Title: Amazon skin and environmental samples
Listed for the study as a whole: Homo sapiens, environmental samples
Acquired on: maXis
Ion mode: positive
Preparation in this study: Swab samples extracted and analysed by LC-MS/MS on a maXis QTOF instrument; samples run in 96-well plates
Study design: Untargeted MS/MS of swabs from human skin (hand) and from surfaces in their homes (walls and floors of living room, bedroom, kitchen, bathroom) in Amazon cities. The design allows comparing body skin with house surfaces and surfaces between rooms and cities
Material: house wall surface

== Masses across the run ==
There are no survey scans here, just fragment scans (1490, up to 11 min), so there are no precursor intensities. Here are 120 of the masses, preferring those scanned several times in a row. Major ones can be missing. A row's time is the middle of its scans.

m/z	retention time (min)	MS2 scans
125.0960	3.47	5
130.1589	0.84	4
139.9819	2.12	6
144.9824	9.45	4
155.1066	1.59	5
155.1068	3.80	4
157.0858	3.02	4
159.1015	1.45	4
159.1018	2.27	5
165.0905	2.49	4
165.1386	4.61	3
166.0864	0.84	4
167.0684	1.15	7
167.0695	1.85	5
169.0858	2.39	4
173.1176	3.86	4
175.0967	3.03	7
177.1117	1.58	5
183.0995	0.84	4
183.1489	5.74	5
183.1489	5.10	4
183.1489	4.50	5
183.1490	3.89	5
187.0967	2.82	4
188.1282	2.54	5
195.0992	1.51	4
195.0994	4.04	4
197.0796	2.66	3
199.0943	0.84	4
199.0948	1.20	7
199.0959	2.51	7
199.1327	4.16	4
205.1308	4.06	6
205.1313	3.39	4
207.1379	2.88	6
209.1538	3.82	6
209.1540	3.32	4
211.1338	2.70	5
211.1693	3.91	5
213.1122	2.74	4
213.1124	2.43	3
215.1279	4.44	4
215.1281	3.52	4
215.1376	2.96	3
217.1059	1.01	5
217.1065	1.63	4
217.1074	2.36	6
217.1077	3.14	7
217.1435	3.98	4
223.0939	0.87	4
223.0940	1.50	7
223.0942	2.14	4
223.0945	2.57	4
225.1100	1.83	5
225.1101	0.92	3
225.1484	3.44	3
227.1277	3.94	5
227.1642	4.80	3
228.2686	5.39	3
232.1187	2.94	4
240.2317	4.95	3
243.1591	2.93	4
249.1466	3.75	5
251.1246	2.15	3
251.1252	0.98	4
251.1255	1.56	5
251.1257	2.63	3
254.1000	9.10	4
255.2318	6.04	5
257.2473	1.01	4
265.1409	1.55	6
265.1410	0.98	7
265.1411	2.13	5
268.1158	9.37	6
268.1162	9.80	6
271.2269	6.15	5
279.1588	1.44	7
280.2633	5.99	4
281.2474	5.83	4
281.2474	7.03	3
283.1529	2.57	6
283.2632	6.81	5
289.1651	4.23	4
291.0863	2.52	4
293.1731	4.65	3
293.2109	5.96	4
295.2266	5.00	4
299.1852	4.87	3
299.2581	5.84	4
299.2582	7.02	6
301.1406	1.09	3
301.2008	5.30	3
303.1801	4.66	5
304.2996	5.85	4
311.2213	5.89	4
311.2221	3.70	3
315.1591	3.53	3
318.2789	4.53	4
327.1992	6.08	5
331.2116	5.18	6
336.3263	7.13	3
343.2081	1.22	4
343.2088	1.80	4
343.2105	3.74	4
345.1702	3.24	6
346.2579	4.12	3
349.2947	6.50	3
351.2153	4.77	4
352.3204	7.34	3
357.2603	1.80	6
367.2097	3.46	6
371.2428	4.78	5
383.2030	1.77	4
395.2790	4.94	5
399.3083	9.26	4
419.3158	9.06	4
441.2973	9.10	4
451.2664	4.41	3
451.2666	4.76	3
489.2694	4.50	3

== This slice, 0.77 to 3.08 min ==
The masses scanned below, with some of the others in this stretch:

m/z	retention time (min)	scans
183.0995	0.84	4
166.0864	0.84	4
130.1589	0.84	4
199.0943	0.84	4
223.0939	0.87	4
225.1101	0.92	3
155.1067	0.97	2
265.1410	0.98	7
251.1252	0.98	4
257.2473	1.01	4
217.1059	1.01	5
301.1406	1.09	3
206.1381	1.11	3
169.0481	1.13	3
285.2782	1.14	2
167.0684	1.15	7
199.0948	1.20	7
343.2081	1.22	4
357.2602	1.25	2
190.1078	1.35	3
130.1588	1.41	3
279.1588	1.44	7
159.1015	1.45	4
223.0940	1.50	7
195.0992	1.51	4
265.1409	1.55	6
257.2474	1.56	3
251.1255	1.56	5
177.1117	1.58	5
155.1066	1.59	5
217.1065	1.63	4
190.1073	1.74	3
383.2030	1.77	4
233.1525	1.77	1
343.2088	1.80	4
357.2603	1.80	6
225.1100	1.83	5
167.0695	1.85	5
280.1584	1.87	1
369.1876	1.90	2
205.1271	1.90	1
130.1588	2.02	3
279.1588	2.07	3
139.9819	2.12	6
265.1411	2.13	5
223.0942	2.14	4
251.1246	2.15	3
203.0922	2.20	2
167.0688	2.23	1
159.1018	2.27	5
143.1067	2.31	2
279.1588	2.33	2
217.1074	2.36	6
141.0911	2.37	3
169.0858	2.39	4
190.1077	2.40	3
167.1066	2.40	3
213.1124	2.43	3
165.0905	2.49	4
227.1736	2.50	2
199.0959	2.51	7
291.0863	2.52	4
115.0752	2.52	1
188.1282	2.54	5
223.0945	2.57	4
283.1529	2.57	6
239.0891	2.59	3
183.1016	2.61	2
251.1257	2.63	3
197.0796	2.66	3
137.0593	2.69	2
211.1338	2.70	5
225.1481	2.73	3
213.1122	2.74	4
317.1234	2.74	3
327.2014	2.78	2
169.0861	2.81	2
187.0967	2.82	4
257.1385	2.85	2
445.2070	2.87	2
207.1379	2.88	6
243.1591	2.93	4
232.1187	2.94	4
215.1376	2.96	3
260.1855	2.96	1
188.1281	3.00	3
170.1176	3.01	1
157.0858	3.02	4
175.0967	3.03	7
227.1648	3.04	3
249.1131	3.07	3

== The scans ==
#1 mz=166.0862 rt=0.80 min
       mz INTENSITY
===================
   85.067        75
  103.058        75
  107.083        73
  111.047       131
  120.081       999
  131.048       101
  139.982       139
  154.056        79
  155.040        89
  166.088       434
Likely formula C9H11NO2 ([M+H]+, ion C9H12NO2+). Confidence 0.96.
Assigned peaks:
166.088 = C9H12NO2+ (precursor)
120.081 = C8H10N+ (loss of CH2O2)
Chance of each structure:
Phenylalanine, NC(Cc1ccccc1)C(=O)O as [M+H]+ 18%
Cinnamic acid, O=C(O)C=Cc1ccccc1 as [M+NH4]+ 4%
not listed 78%

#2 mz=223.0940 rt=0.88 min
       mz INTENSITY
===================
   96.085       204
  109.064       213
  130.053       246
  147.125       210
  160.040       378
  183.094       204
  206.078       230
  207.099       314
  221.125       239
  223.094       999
Tentative composition C10H16NaO4+. This scan alone may not settle the call. Much of the strong signal is not assigned to this ion.

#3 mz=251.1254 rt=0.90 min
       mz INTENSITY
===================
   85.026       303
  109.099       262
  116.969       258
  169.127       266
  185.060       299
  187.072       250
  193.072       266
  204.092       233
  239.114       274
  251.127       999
Tentative composition C12H20NaO4+. Much of the strong signal is not assigned to this ion.

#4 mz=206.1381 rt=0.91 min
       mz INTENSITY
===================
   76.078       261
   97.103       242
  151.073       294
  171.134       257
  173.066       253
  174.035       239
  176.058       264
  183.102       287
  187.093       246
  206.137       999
Tentative composition C9H20NO4+. The call may need more than this one scan. Much of the strong signal is not assigned to this ion.

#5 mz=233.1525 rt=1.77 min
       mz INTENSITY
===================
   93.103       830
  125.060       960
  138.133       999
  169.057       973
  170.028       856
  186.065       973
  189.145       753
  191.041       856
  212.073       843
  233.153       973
Tentative composition C15H21O2+. The call may need more than this one scan. Much of the strong signal is not assigned to this ion.

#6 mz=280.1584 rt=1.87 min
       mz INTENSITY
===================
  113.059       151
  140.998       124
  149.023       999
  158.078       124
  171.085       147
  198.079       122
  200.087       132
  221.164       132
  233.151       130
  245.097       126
Tentative formulas, best first: C12H26NO4S+ 0.31.

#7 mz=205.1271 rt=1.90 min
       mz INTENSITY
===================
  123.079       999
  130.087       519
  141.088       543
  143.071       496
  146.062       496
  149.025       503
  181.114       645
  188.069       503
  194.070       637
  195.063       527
No confident match or formula.

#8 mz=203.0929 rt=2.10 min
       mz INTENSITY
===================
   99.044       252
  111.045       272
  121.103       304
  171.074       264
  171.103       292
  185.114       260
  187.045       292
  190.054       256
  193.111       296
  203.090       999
Fragments with one fitting formula: 111.045 C6H7O2+.

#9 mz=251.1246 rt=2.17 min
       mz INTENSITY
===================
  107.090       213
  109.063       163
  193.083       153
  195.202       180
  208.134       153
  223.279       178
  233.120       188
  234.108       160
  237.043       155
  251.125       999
Tentative composition C12H20NaO4+. This scan alone may not settle the call. Much of the strong signal is not assigned to this ion.

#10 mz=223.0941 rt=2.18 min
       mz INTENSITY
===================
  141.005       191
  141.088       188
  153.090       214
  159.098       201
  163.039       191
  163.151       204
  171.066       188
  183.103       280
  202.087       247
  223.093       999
Tentative composition C10H16NaO4+.

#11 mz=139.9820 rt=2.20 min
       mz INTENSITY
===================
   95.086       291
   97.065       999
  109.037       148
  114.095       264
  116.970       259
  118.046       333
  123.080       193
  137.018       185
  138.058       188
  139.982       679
No confident match or formula.

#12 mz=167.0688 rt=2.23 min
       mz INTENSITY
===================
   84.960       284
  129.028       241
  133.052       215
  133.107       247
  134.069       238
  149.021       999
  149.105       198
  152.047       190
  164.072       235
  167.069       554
No annotation.

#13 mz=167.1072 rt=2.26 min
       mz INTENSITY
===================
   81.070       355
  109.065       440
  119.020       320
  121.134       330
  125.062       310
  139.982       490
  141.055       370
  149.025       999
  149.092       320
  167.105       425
Tentative composition C10H15O2+. Much of the strong signal is not assigned to this ion.

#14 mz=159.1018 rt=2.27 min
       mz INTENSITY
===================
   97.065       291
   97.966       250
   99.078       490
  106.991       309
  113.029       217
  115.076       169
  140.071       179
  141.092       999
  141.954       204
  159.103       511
Losses from the precursor: H2O to 141.092. Fragments with one fitting formula: 141.092 C8H13O2+, 115.076 C6H11O2+, 97.065 C6H9O+.

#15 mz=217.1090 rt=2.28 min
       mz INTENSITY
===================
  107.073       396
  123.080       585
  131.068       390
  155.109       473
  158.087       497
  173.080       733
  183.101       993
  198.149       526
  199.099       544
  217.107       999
Losses from the precursor: H2O to 199.099.

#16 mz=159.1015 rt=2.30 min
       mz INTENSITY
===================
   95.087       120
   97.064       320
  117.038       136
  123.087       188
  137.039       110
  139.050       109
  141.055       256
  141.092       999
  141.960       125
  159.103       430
Likely formula C8H14O3 ([M+H]+, ion C8H15O3+). Confidence 0.79.
Assigned peaks:
159.103 = C8H15O3+ (precursor)
141.092 = C8H13O2+ (loss of H2O)
97.064 = C6H9O+ (loss of C2H6O2)
Chance of each structure for C8H14O3 [M+H]+:
2-oxoethyl hexanoate, CCCCCC(=O)OCC=O 4%
2,5,5-trimethyloxolane-3-carboxylic acid, CC1OC(C)(C)CC1C(=O)O 4%
2,3,6-trimethyl-3,6-dihydro-2H-pyran-4,5-diol, CC1OC(C)C(C)C(O)=C1O 4%
not listed 88%

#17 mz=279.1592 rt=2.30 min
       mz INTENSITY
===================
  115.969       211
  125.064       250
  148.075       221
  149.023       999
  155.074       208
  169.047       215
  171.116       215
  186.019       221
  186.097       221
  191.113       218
Likely formula C16H22O4 ([M+H]+, ion C16H23O4+). Much of the strong signal is not assigned to this ion.

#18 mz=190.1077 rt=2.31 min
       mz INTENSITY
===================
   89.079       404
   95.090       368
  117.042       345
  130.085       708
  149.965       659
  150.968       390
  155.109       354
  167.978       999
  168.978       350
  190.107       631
Tentative composition C8H16NO4+. Much of the strong signal is not assigned to this ion.

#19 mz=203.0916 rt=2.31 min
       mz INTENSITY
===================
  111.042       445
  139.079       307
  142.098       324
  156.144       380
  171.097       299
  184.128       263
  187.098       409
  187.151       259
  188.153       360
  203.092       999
Tentative composition C9H15O5+. Another ion of the same compound would help confirm this. Much of the strong signal is not assigned to this ion.

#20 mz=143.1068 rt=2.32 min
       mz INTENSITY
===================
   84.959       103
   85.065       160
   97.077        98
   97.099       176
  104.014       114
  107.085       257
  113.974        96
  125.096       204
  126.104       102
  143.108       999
Composition C8H15O2+; not identified further.

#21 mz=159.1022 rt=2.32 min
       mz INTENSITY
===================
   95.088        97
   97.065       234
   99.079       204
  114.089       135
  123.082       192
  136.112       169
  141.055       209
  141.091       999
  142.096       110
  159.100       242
Likely formula C8H14O3 ([M+H]+, ion C8H15O3+). This scan alone may not settle the call. Confidence 0.71.
Assigned peaks:
159.100 = C8H15O3+ (precursor)
141.091 = C8H13O2+ (loss of H2O)
97.065 = C6H9O+ (loss of C2H6O2)

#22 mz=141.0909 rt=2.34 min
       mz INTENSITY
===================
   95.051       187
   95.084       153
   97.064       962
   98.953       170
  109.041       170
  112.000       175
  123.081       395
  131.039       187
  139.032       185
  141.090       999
Composition C8H13O2+; not identified further.

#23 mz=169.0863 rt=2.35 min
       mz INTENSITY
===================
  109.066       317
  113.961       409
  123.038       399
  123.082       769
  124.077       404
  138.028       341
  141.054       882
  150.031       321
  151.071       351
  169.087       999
Likely formula C9H12O3 ([M+H]+, ion C9H13O3+).

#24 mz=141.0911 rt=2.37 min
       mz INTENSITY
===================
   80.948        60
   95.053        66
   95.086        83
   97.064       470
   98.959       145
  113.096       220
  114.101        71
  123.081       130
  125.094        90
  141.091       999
Composition C8H13O2+; not identified further. Confidence 0.99.
Assigned peaks:
141.091 = C8H13O2+ (precursor)
123.081 = C8H11O+ (loss of H2O)
113.096 = C7H13O+ (loss of CO)
97.064 = C6H9O+ (loss of C2H4O)
95.086 = C7H11+ (loss of CH2O2)

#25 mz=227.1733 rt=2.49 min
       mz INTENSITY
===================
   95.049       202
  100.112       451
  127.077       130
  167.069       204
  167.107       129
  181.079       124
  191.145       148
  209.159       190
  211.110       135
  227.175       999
Fragments with one fitting formula: 100.112 C6H14N+.

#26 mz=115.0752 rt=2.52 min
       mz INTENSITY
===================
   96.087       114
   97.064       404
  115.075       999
Likely formula C6H10O2 ([M+H]+, ion C6H11O2+). Confidence 0.93.
Assigned peaks:
115.075 = C6H11O2+ (precursor)
97.064 = C6H9O+ (loss of H2O)
Chance of each structure for C6H10O2 [M+H]+:
Gamma-Caprolactone, CCC1CCC(=O)O1 11%
not listed 89%

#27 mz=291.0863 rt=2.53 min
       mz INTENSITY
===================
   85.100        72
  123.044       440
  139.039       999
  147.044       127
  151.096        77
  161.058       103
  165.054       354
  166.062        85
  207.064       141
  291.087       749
C15H14O6, [M+H]+: epicatechin or an isomer (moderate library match). Oc1cc(O)c2c(c1)OC(c1ccc(O)c(O)c1)C(O)C2 Alternative with the same formula: 3`,4,4`,5,7-Pentahydroxyflavan (Oc1cc(O)c2c(c1)OC(c1ccc(O)c(O)c1)CC2O).
Assigned peaks:
291.087 = C15H15O6+ (precursor)
207.064 = C11H11O4+ (loss of C4H4O2)
165.054 = C9H9O3+
147.044 = C9H7O2+
139.039 = C7H7O3+
123.044 = C7H7O2+

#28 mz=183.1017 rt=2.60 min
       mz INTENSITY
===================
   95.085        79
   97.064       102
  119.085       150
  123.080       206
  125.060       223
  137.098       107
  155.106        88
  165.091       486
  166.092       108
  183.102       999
Likely formula C10H14O3 ([M+H]+, ion C10H15O3+). Confidence 0.91.
Assigned peaks:
183.102 = C10H15O3+ (precursor)
165.091 = C10H13O2+ (loss of H2O)
155.106 = C9H15O2+ (loss of CO)
125.060 = C7H9O2+ (loss of C3H6O)
123.080 = C8H11O+ (loss of C2H4O2)
119.085 = C9H11+ (loss of CH2O2 + H2O)
97.064 = C6H9O+ (loss of C4H6O2)
95.085 = C7H11+ (loss of C3H4O3)

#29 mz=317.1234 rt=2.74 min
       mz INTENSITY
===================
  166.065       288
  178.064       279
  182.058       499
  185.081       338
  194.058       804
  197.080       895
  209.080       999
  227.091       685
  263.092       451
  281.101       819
Composition C14H21O8+; not identified further. Possibly formed in the source. Confidence 1.00.
Assigned peaks:
281.101 = C14H17O6+ (loss of 2 H2O)
263.092 = C14H15O5+ (loss of 3 H2O)
227.091 = C11H15O5+ (loss of C3H6O3)
209.080 = C11H13O4+
197.080 = C10H13O4+
194.058 = C10H10O4+•
185.081 = C9H13O4+
182.058 = C9H10O4+•

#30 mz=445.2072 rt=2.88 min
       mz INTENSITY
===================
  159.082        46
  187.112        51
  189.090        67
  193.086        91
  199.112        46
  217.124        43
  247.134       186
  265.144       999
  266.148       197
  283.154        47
Level 3: C21H32O10 | [M+H]+ | CC(C=CC1(O)C2(C)COC1(C)CC(OC1OC(CO)C(O)C(O)C1O)C2)=CC(=O)O or isomer. Class: Lipids and lipid-like molecules / Prenol lipids.
Assigned peaks:
265.144 = C15H21O4+
247.134 = C15H19O3+
199.112 = C14H15O+
193.086 = C11H13O3+
187.112 = C13H15O+

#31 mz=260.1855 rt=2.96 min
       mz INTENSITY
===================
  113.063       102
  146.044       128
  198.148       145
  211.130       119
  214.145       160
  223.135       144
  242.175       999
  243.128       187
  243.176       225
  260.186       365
Tentative composition C13H26NO4+. Confidence 0.82.
Assigned peaks:
260.186 = C13H26NO4+ (precursor)
242.175 = C13H24NO3+ (loss of H2O)
214.145 = C11H20NO3+ (loss of C2H6O)
198.148 = C11H20NO2+ (loss of C2H6O2)

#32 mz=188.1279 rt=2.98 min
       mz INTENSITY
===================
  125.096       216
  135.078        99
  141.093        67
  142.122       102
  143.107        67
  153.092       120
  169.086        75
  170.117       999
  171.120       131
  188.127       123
Likely formula C9H17NO3 ([M+H]+, ion C9H18NO3+). Confidence 0.92.
Assigned peaks:
188.127 = C9H18NO3+ (precursor)
170.117 = C9H16NO2+ (loss of H2O)
153.092 = C9H13O2+ (loss of H2O + NH3)
143.107 = C8H15O2+ (loss of CH3NO)
142.122 = C8H16NO+ (loss of CH2O2)
125.096 = C8H13O+ (loss of CH5NO2)
Chance of each structure for C9H17NO3 [M+H]+:
9-amino-9-oxononanoic acid, NC(=O)CCCCCCCC(=O)O 30%
3-(2-amino-2-oxoethyl)-5-methylhexanoic acid, CC(C)CC(CC(N)=O)CC(=O)O 5%
not listed 65%

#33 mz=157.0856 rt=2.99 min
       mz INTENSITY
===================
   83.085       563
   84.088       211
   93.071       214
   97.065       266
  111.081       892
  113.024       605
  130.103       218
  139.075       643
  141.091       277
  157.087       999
Composition C8H13O3+; not identified further. Confidence 0.98.
Assigned peaks:
157.087 = C8H13O3+ (precursor)
139.075 = C8H11O2+ (loss of H2O)
113.024 = C5H5O3+ (loss of C3H8)
111.081 = C7H11O+ (loss of CH2O2)
97.065 = C6H9O+ (loss of C2H4O2)
93.071 = C7H9+ (loss of CH2O2 + H2O)
83.085 = C6H11+ (loss of C2H2O3)

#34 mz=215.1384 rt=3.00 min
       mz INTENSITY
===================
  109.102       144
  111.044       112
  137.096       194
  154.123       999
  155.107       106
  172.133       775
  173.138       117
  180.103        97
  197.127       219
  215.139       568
Likely formula C10H18N2O3 ([M+H]+, ion C10H19N2O3+). Confidence 0.94.
Assigned peaks:
215.139 = C10H19N2O3+ (precursor)
180.103 = C10H14NO2+ (loss of H2O + NH3)
172.133 = C9H18NO2+ (loss of HNCO)
155.107 = C9H15O2+ (loss of CH4N2O)
154.123 = C9H16NO+ (loss of CH3NO2)
137.096 = C9H13O+ (loss of CH6N2O2)
111.044 = C6H7O2+
109.102 = C8H13+
Chance of each structure for C10H18N2O3 [M+H]+:
Dethiobiotin, CC1NC(=O)NC1CCCCCC(=O)O 37%
2-[1-[(carbamoylamino)methyl]cyclohexyl]acetic acid, NC(=O)NCC1(CC(=O)O)CCCCC1 16%
not listed 47%

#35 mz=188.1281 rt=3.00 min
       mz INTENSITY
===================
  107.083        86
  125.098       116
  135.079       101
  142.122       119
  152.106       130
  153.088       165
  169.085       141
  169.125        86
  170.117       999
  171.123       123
Likely formula C9H17NO3 ([M+H]+, ion C9H18NO3+). Confidence 0.91.
Assigned peaks:
170.117 = C9H16NO2+ (loss of H2O)
152.106 = C9H14NO+ (loss of 2 H2O)
142.122 = C8H16NO+ (loss of CH2O2)
Chance of each structure for C9H17NO3 [M+H]+:
8-amino-7-oxononanoic acid, CC(N)C(=O)CCCCCC(=O)O 13%
9-amino-8-oxononanoic acid, NCC(=O)CCCCCCC(=O)O 7%
9-amino-9-oxononanoic acid, NC(=O)CCCCCCCC(=O)O 5%
not listed 75%

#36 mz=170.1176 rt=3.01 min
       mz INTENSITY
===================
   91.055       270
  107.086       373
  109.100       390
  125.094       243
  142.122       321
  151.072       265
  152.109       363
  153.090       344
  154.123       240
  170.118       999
Likely formula C9H15NO2 ([M+H]+, ion C9H16NO2+).

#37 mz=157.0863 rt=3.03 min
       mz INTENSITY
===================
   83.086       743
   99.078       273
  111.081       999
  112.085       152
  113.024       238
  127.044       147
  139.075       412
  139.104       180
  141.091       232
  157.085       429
Composition C8H13O3+; not identified further. Confidence 1.00.
Assigned peaks:
157.085 = C8H13O3+ (precursor)
139.075 = C8H11O2+ (loss of H2O)
113.024 = C5H5O3+ (loss of C3H8)
111.081 = C7H11O+ (loss of CH2O2)
83.086 = C6H11+ (loss of C2H2O3)

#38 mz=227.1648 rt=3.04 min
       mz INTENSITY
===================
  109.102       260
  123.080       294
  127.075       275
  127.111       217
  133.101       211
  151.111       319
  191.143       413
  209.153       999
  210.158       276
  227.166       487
Composition C13H23O3+; not identified further. Confidence 1.00.
Assigned peaks:
227.166 = C13H23O3+ (precursor)
209.153 = C13H21O2+ (loss of H2O)
191.143 = C13H19O+ (loss of 2 H2O)
151.111 = C10H15O+ (loss of C3H8O2)
133.101 = C10H13+
127.111 = C8H15O+
127.075 = C7H11O2+
123.080 = C8H11O+
109.102 = C8H13+

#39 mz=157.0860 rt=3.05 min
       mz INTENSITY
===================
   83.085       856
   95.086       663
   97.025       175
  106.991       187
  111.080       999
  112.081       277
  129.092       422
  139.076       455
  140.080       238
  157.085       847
Composition C8H13O3+; not identified further. Confidence 1.00.
Assigned peaks:
157.085 = C8H13O3+ (precursor)
139.076 = C8H11O2+ (loss of H2O)
129.092 = C7H13O2+ (loss of CO)
111.080 = C7H11O+ (loss of CH2O2)
95.086 = C7H11+ (loss of CH2O3)
83.085 = C6H11+ (loss of C2H2O3)

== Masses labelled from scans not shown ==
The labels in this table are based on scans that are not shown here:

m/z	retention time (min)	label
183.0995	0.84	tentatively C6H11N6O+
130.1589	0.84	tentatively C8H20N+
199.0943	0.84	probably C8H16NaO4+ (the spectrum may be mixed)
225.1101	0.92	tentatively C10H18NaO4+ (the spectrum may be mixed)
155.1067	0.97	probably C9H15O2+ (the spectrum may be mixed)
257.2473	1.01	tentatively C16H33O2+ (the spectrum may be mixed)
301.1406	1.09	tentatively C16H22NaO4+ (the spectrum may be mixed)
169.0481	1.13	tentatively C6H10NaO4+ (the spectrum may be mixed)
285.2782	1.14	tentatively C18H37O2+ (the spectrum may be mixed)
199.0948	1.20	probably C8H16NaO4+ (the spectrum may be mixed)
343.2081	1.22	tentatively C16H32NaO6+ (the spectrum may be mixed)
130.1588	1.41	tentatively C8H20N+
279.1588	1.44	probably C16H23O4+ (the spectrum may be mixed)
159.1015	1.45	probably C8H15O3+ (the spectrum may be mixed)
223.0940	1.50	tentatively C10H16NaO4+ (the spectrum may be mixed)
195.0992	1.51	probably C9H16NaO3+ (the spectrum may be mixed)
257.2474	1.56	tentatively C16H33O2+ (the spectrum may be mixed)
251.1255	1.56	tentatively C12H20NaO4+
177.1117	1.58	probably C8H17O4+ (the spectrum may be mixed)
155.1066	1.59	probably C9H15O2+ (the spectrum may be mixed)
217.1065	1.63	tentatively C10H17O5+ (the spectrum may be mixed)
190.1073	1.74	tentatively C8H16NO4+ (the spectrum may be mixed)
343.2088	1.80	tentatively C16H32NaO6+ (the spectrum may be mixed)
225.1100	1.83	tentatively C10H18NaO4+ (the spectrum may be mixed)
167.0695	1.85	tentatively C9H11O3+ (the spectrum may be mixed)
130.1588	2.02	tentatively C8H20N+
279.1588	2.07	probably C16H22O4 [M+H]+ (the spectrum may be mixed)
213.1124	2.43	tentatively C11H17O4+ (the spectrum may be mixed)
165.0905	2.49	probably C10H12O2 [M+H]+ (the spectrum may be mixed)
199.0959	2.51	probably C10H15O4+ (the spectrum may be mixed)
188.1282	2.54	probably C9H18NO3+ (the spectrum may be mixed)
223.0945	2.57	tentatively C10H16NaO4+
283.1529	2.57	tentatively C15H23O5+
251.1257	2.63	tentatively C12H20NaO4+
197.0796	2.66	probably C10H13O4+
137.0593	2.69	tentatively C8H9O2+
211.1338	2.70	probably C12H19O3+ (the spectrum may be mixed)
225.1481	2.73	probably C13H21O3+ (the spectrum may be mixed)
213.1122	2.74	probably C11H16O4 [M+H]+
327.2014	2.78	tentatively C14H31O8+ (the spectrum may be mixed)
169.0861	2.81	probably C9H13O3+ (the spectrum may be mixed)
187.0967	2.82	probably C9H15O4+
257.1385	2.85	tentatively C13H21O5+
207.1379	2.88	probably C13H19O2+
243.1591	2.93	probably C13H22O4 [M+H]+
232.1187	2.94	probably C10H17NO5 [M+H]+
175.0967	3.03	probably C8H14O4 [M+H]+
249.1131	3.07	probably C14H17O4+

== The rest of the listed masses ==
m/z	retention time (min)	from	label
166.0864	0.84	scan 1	probably C9H11NO2 [M+H]+
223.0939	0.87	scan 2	tentatively C10H16NaO4+ (the spectrum may be mixed)
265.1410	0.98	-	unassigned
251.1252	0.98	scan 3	tentatively C12H20NaO4+ (the spectrum may be mixed)
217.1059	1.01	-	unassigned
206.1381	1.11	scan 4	tentatively C9H20NO4+ (the spectrum may be mixed)
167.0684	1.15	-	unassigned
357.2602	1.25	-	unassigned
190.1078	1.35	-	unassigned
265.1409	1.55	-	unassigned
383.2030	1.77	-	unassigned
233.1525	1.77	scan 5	tentatively C15H21O2+ (the spectrum may be mixed)
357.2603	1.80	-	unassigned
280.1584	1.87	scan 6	unassigned
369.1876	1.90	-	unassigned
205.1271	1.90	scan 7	unassigned
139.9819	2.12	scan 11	unassigned
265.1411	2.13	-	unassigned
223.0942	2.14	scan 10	tentatively C10H16NaO4+
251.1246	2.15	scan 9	tentatively C12H20NaO4+ (the spectrum may be mixed)
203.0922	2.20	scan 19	tentatively C9H15O5+ (the spectrum may be mixed)
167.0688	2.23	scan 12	unassigned
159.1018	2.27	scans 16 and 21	probably C8H14O3 [M+H]+
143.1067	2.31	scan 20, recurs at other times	probably C8H15O2+ (perhaps background, or a peak's tail)
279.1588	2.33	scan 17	probably C16H22O4 [M+H]+ (the spectrum may be mixed)
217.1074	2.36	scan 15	unassigned
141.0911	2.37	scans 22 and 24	probably C8H13O2+
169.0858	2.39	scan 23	probably C9H12O3 [M+H]+
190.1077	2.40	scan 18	tentatively C8H16NO4+ (the spectrum may be mixed)
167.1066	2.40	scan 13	tentatively C10H15O2+ (the spectrum may be mixed)
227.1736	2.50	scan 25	unassigned
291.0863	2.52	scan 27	tentatively epicatechin or an isomer, C15H14O6 [M+H]+
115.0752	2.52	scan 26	probably C6H10O2 [M+H]+
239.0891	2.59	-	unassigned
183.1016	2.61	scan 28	probably C10H14O3 [M+H]+
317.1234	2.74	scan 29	C14H21O8+
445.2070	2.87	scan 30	tentatively CC(C=CC1(O)C2(C)COC1(C)CC(OC1OC(CO)C(O)C(O)C1O)C2)=CC(=O)O or an isomer, C21H32O10 [M+H]+
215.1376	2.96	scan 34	probably C10H18N2O3 [M+H]+
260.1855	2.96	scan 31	tentatively C13H26NO4+
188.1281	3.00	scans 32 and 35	probably C9H17NO3 [M+H]+
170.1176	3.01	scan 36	probably C9H15NO2 [M+H]+
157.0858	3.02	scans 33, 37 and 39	C8H13O3+
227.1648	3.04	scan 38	C13H23O3+